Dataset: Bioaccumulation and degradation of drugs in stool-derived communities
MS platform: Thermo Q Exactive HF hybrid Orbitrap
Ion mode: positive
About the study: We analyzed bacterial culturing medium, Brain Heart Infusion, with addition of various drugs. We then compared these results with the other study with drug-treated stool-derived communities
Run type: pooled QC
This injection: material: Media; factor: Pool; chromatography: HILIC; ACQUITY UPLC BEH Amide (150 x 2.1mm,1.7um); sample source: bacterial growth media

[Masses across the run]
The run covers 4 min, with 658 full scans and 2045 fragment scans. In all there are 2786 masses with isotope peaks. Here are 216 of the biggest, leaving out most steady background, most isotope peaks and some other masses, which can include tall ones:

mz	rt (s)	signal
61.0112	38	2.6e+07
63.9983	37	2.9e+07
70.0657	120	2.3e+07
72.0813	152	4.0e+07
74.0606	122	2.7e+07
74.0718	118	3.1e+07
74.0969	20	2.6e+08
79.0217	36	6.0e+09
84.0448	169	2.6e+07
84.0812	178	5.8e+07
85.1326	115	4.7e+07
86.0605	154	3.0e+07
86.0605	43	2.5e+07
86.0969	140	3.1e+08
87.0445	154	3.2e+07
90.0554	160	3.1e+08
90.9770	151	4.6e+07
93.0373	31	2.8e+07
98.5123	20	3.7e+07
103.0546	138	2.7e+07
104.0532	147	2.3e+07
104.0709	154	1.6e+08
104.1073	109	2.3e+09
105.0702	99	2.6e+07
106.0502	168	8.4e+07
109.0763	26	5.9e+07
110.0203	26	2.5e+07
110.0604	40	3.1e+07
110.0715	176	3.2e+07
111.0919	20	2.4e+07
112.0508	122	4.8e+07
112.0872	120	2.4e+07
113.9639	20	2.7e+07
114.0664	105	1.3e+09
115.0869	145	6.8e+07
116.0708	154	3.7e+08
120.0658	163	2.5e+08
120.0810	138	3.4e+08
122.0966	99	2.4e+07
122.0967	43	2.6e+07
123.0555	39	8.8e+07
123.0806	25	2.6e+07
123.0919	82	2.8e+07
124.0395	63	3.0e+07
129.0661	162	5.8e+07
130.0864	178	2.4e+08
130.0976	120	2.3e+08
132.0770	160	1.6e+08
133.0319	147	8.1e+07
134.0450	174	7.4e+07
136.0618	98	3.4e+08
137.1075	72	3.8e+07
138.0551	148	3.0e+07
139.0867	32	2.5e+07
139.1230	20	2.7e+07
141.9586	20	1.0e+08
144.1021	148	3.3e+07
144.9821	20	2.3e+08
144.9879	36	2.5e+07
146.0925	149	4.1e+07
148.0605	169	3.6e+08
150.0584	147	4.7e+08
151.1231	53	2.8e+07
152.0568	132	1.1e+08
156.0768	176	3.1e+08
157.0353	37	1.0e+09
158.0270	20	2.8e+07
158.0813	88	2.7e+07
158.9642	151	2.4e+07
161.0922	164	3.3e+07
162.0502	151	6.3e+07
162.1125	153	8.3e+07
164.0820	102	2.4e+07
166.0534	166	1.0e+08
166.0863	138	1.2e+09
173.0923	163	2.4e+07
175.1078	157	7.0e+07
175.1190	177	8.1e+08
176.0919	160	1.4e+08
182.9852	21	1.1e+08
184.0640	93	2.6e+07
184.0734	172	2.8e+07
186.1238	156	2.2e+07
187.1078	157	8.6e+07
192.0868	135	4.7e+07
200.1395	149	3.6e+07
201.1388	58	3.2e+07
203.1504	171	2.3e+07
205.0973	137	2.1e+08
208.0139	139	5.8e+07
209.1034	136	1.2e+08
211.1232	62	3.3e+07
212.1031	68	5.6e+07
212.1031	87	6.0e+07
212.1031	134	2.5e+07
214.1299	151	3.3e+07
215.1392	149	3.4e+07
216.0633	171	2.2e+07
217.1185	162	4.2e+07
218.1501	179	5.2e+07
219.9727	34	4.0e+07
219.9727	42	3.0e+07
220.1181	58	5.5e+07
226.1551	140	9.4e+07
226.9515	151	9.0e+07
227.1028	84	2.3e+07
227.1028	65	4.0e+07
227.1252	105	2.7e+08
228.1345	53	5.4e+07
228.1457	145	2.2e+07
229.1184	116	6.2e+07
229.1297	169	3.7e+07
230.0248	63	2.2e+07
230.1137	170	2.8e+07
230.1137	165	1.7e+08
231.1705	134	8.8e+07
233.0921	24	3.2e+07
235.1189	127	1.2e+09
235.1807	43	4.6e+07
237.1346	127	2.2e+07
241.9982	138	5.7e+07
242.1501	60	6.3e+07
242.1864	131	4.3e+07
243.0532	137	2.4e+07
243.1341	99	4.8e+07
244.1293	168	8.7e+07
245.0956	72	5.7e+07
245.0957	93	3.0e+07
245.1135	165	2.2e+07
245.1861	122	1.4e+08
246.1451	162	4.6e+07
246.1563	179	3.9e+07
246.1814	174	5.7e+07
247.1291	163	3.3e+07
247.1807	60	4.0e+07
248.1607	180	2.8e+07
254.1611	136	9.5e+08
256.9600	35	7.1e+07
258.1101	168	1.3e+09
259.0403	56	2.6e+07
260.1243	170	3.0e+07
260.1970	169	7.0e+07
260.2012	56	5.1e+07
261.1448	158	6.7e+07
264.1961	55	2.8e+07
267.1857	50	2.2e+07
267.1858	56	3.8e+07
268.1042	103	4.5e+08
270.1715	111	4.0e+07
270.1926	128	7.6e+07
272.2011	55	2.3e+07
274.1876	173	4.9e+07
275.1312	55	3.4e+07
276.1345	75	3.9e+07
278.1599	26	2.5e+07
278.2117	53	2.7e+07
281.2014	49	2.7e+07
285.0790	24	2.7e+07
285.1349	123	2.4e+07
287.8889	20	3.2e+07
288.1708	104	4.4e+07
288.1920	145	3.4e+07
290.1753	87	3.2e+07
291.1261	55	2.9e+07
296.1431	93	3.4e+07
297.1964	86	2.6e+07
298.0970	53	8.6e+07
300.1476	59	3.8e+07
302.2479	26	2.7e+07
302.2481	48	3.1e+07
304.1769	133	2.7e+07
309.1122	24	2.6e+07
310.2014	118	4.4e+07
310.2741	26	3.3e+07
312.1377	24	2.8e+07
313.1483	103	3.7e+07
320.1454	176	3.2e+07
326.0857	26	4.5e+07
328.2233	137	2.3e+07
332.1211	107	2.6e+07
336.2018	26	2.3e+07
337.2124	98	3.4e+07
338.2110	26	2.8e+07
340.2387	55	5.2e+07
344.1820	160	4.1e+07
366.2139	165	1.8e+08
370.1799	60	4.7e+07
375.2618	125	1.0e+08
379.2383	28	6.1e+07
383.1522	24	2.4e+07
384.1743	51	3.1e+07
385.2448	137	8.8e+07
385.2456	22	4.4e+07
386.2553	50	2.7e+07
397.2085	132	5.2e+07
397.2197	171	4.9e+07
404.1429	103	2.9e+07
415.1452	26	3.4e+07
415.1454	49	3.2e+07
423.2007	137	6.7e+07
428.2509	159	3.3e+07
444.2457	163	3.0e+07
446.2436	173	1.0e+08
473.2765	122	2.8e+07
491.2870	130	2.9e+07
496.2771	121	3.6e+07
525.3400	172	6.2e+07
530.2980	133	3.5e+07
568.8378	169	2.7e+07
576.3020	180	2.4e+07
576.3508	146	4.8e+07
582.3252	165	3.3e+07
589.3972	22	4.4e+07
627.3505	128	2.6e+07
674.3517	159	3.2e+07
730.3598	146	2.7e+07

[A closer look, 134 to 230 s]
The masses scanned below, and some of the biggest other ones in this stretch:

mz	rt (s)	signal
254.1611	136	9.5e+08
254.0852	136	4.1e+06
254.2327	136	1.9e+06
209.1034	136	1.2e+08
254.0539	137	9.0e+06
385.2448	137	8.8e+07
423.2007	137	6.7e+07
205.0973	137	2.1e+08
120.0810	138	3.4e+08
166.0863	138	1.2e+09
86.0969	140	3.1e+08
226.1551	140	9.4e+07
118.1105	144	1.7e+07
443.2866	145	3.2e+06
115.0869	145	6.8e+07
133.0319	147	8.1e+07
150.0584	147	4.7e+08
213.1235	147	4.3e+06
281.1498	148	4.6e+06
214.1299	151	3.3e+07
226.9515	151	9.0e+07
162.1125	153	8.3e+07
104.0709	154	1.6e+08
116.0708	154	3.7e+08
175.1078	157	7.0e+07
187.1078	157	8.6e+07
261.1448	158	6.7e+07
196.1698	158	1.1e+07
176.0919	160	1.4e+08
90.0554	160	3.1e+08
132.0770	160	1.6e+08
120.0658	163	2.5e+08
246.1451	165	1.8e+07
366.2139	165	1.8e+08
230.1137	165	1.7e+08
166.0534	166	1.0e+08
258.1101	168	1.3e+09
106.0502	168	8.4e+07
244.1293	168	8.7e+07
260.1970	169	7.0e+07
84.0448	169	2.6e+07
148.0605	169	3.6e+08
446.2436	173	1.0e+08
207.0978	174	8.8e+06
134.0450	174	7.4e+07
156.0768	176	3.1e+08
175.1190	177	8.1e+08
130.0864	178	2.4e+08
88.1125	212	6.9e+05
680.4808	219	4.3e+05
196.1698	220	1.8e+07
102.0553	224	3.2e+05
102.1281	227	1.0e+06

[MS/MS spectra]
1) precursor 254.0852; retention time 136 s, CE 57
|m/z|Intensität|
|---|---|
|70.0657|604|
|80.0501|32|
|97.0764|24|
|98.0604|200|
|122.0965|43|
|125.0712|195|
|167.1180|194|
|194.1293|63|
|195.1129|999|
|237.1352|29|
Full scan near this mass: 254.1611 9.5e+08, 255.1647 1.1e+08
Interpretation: Fragments with one fitting formula: 98.0604 C5H8NO+, 70.0657 C4H8N+. Possible markers: 70.0657 (proline immonium). The spectrum may be mixed.

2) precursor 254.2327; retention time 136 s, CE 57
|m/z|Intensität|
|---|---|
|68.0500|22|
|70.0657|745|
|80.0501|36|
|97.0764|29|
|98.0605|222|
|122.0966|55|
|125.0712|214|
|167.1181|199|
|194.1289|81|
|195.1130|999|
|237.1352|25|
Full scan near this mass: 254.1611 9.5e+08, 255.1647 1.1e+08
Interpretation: Unassigned. The spectrum may be mixed.

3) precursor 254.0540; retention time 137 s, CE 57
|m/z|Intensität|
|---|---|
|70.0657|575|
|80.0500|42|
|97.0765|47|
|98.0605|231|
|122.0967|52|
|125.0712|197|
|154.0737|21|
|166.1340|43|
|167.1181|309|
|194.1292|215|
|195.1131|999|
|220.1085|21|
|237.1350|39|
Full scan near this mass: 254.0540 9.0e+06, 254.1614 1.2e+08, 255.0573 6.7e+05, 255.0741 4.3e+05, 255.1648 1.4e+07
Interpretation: Fragments with one fitting formula: 98.0605 C5H8NO+, 70.0657 C4H8N+. Possible markers: 70.0657 (proline immonium). The spectrum may be mixed.

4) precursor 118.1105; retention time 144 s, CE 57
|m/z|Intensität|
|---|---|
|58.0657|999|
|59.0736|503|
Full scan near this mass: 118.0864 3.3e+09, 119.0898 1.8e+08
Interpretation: Reads as multiply charged ion. Another ion of the same compound would help confirm this. The spectrum may be mixed.

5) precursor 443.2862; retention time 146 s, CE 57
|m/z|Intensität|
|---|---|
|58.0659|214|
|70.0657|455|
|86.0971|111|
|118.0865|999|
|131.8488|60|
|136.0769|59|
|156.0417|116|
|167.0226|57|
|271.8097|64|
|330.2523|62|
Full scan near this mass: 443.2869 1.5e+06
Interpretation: Fragments with one fitting formula: 118.0865 C5H12NO2+, 86.0971 C5H12N+, 70.0657 C4H8N+. Possible markers: 70.0657 (proline immonium). Candidate ion formulas, none certain: C21H39N4O6+ 0.13.

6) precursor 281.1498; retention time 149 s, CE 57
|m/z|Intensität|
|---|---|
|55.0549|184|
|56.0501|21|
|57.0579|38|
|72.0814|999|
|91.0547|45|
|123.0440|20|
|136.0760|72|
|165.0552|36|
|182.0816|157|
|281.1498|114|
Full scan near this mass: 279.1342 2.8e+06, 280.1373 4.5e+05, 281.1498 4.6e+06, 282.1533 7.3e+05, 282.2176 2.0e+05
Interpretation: [M+H]+ of Val-Tyr (C14H20N2O4); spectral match. c1(CC(NC(=O)C(N)C(C)C)C(=O)O)ccc(O)cc1. Class: Organic acids and derivatives / Carboxylic acids and derivatives.
Assigned peaks: 55.0549 C4H7+ | 56.0501 C3H6N+ | 72.0814 C4H10N+ valine immonium | 91.0547 C7H7+ benzyl/tropylium | 123.0440 C7H7O2+ | 136.0760 C8H10NO+ tyrosine immonium | 165.0552 C9H9O3+ | 182.0816 C9H12NO3+ (loss of C5H9NO) | 281.1498 C14H21N2O4+ (precursor)

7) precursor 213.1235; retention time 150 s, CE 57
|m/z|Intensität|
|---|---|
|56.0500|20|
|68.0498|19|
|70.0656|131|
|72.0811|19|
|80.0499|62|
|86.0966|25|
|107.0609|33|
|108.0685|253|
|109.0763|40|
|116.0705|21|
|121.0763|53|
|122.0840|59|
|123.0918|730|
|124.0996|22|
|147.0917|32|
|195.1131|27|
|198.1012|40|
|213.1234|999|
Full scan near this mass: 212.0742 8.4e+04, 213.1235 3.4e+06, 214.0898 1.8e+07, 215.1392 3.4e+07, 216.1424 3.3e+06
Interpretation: The ion is C10H17N2O3+.
Assigned peaks: 70.0656 C4H8N+ | 80.0499 C5H6N+ | 107.0609 C6H7N2+ | 108.0685 C6H8N2+• | 109.0763 C6H9N2+ | 121.0763 C7H9N2+ (loss of C3H8O3) | 123.0918 C7H11N2+ (loss of C3H6O3) | 147.0917 C9H11N2+ | 213.1234 C10H17N2O3+ (precursor)

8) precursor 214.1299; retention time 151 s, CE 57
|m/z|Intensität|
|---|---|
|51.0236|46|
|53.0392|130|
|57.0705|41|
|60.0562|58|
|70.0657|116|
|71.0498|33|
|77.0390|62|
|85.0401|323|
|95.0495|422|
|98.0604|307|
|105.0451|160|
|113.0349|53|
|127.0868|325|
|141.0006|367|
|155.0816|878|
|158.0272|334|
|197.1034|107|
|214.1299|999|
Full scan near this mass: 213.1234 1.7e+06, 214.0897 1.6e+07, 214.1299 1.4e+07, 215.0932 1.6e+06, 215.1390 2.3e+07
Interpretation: C8H16N5O2+; most likely C8H15N5O2 as [M+H]+. No structure assigned.
Candidates for C8H15N5O2 [M+H]+, with the chance of each: 2-[3-[(2S)-3,6-dioxopiperazin-2-yl]propyl]guanidine, NC(N)=NCCCC1NC(=O)CNC1=O 0.48 | 2-[3-(4-methyl-2,5-dioxoimidazolidin-4-yl)propyl]guanidine, CC1(CCCN=C(N)N)NC(=O)NC1=O 0.04 | none of these 0.48
Assigned peaks: 51.0236 C4H3+ | 53.0392 C4H5+ | 57.0705 C4H9+ | 70.0657 C4H8N+ | 85.0401 C3H5N2O+ | 98.0604 C5H8NO+ | 105.0451 C6H5N2+ | 113.0349 C4H5N2O2+ | 127.0868 C6H11N2O+ (loss of C2H5N3O) | 155.0816 C7H11N2O2+ (loss of CH5N3) | 197.1034 C8H13N4O2+ (loss of NH3) | 214.1299 C8H16N5O2+ (precursor)

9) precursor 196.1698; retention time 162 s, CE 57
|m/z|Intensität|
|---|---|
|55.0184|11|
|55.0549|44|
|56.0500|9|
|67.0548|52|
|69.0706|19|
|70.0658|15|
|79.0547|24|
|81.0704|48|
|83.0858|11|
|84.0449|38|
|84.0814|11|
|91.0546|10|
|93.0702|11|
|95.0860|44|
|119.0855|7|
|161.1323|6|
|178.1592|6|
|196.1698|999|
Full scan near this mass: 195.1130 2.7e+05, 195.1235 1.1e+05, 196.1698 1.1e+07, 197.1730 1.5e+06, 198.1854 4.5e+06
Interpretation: C12H22NO+; most likely C12H21NO as [M+H]+. No structure assigned.
Candidates for C12H21NO [M+H]+, with the chance of each: 5-[(E)-oct-1-enyl]pyrrolidin-2-one, CCCCCCC=CC1CCC(=O)N1 0.16 | none of these 0.84
Assigned peaks: 55.0184 C3H3O+ | 55.0549 C4H7+ | 56.0500 C3H6N+ | 67.0548 C5H7+ | 69.0706 C5H9+ | 70.0658 C4H8N+ | 79.0547 C6H7+ | 81.0704 C6H9+ | 83.0858 C6H11+ | 84.0449 C4H6NO+ | 84.0814 C5H10N+ | 91.0546 C7H7+ | 93.0702 C7H9+ | 95.0860 C7H11+ | 119.0855 C9H11+ | 161.1323 C12H17+ (loss of H2O + NH3) | 178.1592 C12H20N+ (loss of H2O) | 196.1698 C12H22NO+ (precursor)

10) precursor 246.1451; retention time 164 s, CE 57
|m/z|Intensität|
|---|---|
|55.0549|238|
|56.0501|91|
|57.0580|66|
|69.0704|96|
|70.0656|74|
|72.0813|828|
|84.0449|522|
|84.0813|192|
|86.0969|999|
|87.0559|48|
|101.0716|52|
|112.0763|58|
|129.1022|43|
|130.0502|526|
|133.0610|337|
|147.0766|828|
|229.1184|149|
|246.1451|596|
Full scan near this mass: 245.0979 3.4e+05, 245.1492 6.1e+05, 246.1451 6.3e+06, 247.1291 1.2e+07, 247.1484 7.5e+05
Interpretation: [M+H]+ of C10H19N3O4; a weak lead is H-Val-Gln-OH, CC(C)C(N)C(=O)NC(CCC(N)=O)C(=O)O or something close to it. Class: Carboxylic acids and derivatives.
Assigned peaks: 55.0549 C4H7+ | 56.0501 C3H6N+ | 69.0704 C5H9+ | 70.0656 C4H8N+ | 72.0813 C4H10N+ | 84.0449 C4H6NO+ | 84.0813 C5H10N+ | 86.0969 C5H12N+ | 87.0559 C3H7N2O+ | 101.0716 C4H9N2O+ | 112.0763 C6H10NO+ | 129.1022 C6H13N2O+ | 130.0502 C5H8NO3+ | 133.0610 C4H9N2O3+ | 147.0766 C5H11N2O3+ (loss of C5H9NO) | 229.1184 C10H17N2O4+ (loss of NH3) | 246.1451 C10H20N3O4+ (precursor)

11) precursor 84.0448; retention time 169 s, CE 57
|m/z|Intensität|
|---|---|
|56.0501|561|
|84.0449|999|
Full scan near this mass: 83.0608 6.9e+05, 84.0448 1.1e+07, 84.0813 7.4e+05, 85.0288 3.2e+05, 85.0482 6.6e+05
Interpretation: C4H6NO+; most likely C4H5NO as [M+H]+. No structure assigned.
Assigned peaks: 56.0501 C3H6N+ (loss of CO) | 84.0449 C4H6NO+ (precursor)

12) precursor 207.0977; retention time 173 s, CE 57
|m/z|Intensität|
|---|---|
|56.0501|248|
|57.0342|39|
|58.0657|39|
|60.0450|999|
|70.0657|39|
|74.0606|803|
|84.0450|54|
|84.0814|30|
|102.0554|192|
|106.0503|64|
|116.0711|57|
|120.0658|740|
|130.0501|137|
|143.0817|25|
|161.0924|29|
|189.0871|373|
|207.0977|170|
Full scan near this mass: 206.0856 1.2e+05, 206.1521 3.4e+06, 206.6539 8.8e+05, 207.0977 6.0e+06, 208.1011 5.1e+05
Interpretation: Likely Serinylthreonine, CC(O)C(NC(=O)C(N)CO)C(=O)O or a close isomer (C7H14N2O5, [M+H]+). Class: Carboxylic acids and derivatives.
Assigned peaks: 56.0501 C3H6N+ | 60.0450 C2H6NO+ | 74.0606 C3H8NO+ | 84.0450 C4H6NO+ | 102.0554 C4H8NO2+ | 106.0503 C3H8NO3+ | 116.0711 C5H10NO2+ (loss of C2H5NO3) | 120.0658 C4H10NO3+ (loss of C3H5NO2) | 130.0501 C5H8NO3+ (loss of C2H7NO2) | 189.0871 C7H13N2O4+ (loss of H2O) | 207.0977 C7H15N2O5+ (precursor)

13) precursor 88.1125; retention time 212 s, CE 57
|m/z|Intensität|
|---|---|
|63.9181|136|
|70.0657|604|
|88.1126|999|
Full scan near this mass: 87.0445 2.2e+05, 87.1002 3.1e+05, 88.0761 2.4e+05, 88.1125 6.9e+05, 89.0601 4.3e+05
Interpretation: The ion is C5H14N+. This scan alone may not settle the call.

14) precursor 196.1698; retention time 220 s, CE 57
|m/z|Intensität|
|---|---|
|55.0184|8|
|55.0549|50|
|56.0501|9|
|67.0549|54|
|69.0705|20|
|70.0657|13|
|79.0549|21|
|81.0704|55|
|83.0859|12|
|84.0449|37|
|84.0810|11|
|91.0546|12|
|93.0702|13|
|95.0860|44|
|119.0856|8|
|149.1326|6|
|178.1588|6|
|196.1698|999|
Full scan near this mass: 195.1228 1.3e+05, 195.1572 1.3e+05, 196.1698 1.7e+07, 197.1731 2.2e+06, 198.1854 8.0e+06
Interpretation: C12H22NO+; most likely C12H21NO as [M+H]+. No structure assigned.
Candidates for C12H21NO [M+H]+, with the chance of each: 5-[(E)-oct-1-enyl]pyrrolidin-2-one, CCCCCCC=CC1CCC(=O)N1 0.17 | none of these 0.83
Assigned peaks: 55.0184 C3H3O+ | 55.0549 C4H7+ | 56.0501 C3H6N+ | 67.0549 C5H7+ | 69.0705 C5H9+ | 70.0657 C4H8N+ | 79.0549 C6H7+ | 81.0704 C6H9+ | 83.0859 C6H11+ | 84.0449 C4H6NO+ | 84.0810 C5H10N+ | 91.0546 C7H7+ | 93.0702 C7H9+ | 95.0860 C7H11+ | 119.0856 C9H11+ | 149.1326 C11H17+ (loss of CH5NO) | 178.1588 C12H20N+ (loss of H2O) | 196.1698 C12H22NO+ (precursor)

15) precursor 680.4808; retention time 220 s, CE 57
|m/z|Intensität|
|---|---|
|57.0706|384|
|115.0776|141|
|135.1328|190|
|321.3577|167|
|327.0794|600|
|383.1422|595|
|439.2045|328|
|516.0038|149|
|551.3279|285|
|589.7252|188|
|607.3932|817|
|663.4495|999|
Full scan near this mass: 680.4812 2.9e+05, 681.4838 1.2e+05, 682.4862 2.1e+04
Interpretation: Best ion formula, uncertain: C42H67NO4P+. Class: Organic phosphoric acids and derivatives.
Candidates for C42H63O4P [M+NH4]+, with the chance of each: Tris(2,4-di-tert-butylphenyl)phosphate, CC(C)(C)c1ccc(OP(=O)(Oc2ccc(C(C)(C)C)cc2C(C)(C)C)Oc2ccc(C(C)(C)C)cc2C(C)(C)C)c(C(C)(C)C)c1 0.19 | tris[4-(2,4,4-trimethylpentan-2-yl)phenyl] phosphate, CC(C)(C)CC(C)(C)c1ccc(OP(=O)(Oc2ccc(C(C)(C)CC(C)(C)C)cc2)Oc2ccc(C(C)(C)CC(C)(C)C)cc2)cc1 0.04 | tris(3,5-ditert-butylphenyl) phosphate, CC(C)(C)c1cc(OP(=O)(Oc2cc(C(C)(C)C)cc(C(C)(C)C)c2)Oc2cc(C(C)(C)C)cc(C(C)(C)C)c2)cc(C(C)(C)C)c1 0.03 | none of these 0.74
Assigned peaks: 57.0706 C4H9+ | 327.0794 C18H16O4P+ | 383.1422 C22H24O4P+ | 439.2045 C26H32O4P+ | 607.3932 C38H56O4P+ (loss of C4H11N)

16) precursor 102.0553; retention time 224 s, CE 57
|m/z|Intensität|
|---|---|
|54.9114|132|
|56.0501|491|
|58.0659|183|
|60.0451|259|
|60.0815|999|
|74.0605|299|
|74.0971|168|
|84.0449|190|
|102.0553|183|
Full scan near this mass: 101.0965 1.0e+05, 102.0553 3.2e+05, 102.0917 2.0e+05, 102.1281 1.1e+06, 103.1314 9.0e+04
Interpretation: The ion is C4H8NO2+. May be an in-source fragment. The spectrum may be mixed.
Assigned peaks: 56.0501 C3H6N+ (loss of CH2O2) | 58.0659 C3H8N+ (loss of CO2) | 60.0451 C2H6NO+ (loss of C2H2O) | 74.0605 C3H8NO+ (loss of CO) | 84.0449 C4H6NO+ (loss of H2O) | 102.0553 C4H8NO2+ (precursor)

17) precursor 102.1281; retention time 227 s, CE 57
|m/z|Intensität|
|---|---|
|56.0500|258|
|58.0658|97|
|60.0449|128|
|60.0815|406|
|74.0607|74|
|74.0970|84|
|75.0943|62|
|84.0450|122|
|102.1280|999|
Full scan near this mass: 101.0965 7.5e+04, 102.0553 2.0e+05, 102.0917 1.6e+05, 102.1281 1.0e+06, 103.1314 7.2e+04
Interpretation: The ion is C6H16N+.

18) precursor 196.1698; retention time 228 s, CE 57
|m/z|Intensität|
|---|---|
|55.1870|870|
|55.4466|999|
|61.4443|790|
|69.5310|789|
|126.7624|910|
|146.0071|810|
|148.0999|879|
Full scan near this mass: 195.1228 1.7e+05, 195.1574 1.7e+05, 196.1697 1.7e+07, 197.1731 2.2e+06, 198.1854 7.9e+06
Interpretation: Best ion formula, uncertain: C12H22NO+. This scan alone may not settle the call. Some main peaks are unassigned, so the spectrum may be mixed.

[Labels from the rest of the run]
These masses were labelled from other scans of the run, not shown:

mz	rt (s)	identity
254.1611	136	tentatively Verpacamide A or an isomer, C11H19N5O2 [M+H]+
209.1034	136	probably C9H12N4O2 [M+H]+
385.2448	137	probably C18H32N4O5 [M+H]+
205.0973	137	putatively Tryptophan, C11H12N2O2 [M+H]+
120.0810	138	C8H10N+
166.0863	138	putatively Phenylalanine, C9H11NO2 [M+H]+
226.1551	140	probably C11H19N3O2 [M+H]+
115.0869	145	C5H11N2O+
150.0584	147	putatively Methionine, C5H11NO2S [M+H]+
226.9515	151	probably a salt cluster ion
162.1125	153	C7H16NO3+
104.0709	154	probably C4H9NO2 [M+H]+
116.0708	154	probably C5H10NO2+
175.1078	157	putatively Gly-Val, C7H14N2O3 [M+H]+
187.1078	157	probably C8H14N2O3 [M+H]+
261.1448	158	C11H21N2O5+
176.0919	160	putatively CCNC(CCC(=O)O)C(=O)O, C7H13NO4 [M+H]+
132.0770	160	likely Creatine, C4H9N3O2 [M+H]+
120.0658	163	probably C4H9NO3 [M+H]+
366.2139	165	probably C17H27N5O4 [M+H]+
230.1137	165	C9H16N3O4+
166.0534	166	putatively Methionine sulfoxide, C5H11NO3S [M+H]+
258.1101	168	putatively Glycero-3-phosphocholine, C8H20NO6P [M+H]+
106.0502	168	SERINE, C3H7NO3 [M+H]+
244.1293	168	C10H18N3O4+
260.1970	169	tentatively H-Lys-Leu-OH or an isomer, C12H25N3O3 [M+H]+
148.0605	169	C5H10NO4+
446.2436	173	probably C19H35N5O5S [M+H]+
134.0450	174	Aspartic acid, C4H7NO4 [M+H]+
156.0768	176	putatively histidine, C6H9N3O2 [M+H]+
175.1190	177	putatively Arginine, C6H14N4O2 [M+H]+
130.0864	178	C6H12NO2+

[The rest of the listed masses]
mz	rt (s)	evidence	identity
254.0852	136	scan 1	unlabelled
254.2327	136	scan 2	unlabelled
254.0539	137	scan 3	unlabelled
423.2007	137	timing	probably [M+K]+ of the molecule that gives 385.2448 (C18H32N4O5)
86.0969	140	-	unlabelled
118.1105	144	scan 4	probably a multiply charged ion
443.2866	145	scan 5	unlabelled
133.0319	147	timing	probably [M+H-NH3]+ of the molecule that gives 150.0584 (putatively Methionine)
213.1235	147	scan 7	C10H17N2O3+
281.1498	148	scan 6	putatively Val-Tyr, C14H20N2O4 [M+H]+
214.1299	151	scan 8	probably C8H15N5O2 [M+H]+
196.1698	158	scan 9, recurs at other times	probably C12H21NO [M+H]+ (perhaps background, or a peak's tail)
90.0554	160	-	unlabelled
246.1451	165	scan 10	tentatively H-Val-Gln-OH or an isomer, C10H19N3O4 [M+H]+
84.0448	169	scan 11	probably C4H5NO [M+H]+
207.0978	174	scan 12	likely Serinylthreonine or an isomer, C7H14N2O5 [M+H]+
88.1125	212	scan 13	probably C5H14N+
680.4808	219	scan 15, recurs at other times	tentatively C42H67NO4P+ (perhaps background, or a peak's tail)
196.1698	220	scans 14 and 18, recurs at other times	probably C12H21NO [M+H]+ (perhaps background, or a peak's tail)
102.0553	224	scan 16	C4H8NO2+ (the spectrum may be mixed)
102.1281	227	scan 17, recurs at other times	probably C6H16N+ (perhaps background, or a peak's tail)

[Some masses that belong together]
- At 137 s, 2 masses probably come from one molecule, C18H32N4O5: 385.2448 [M+H]+ and 423.2007 [M+K]+.
- At 147 s, 2 masses probably come from one molecule, putatively Methionine (C5H11NO2S): 150.0584 [M+H]+ and 133.0319 [M+H-NH3]+.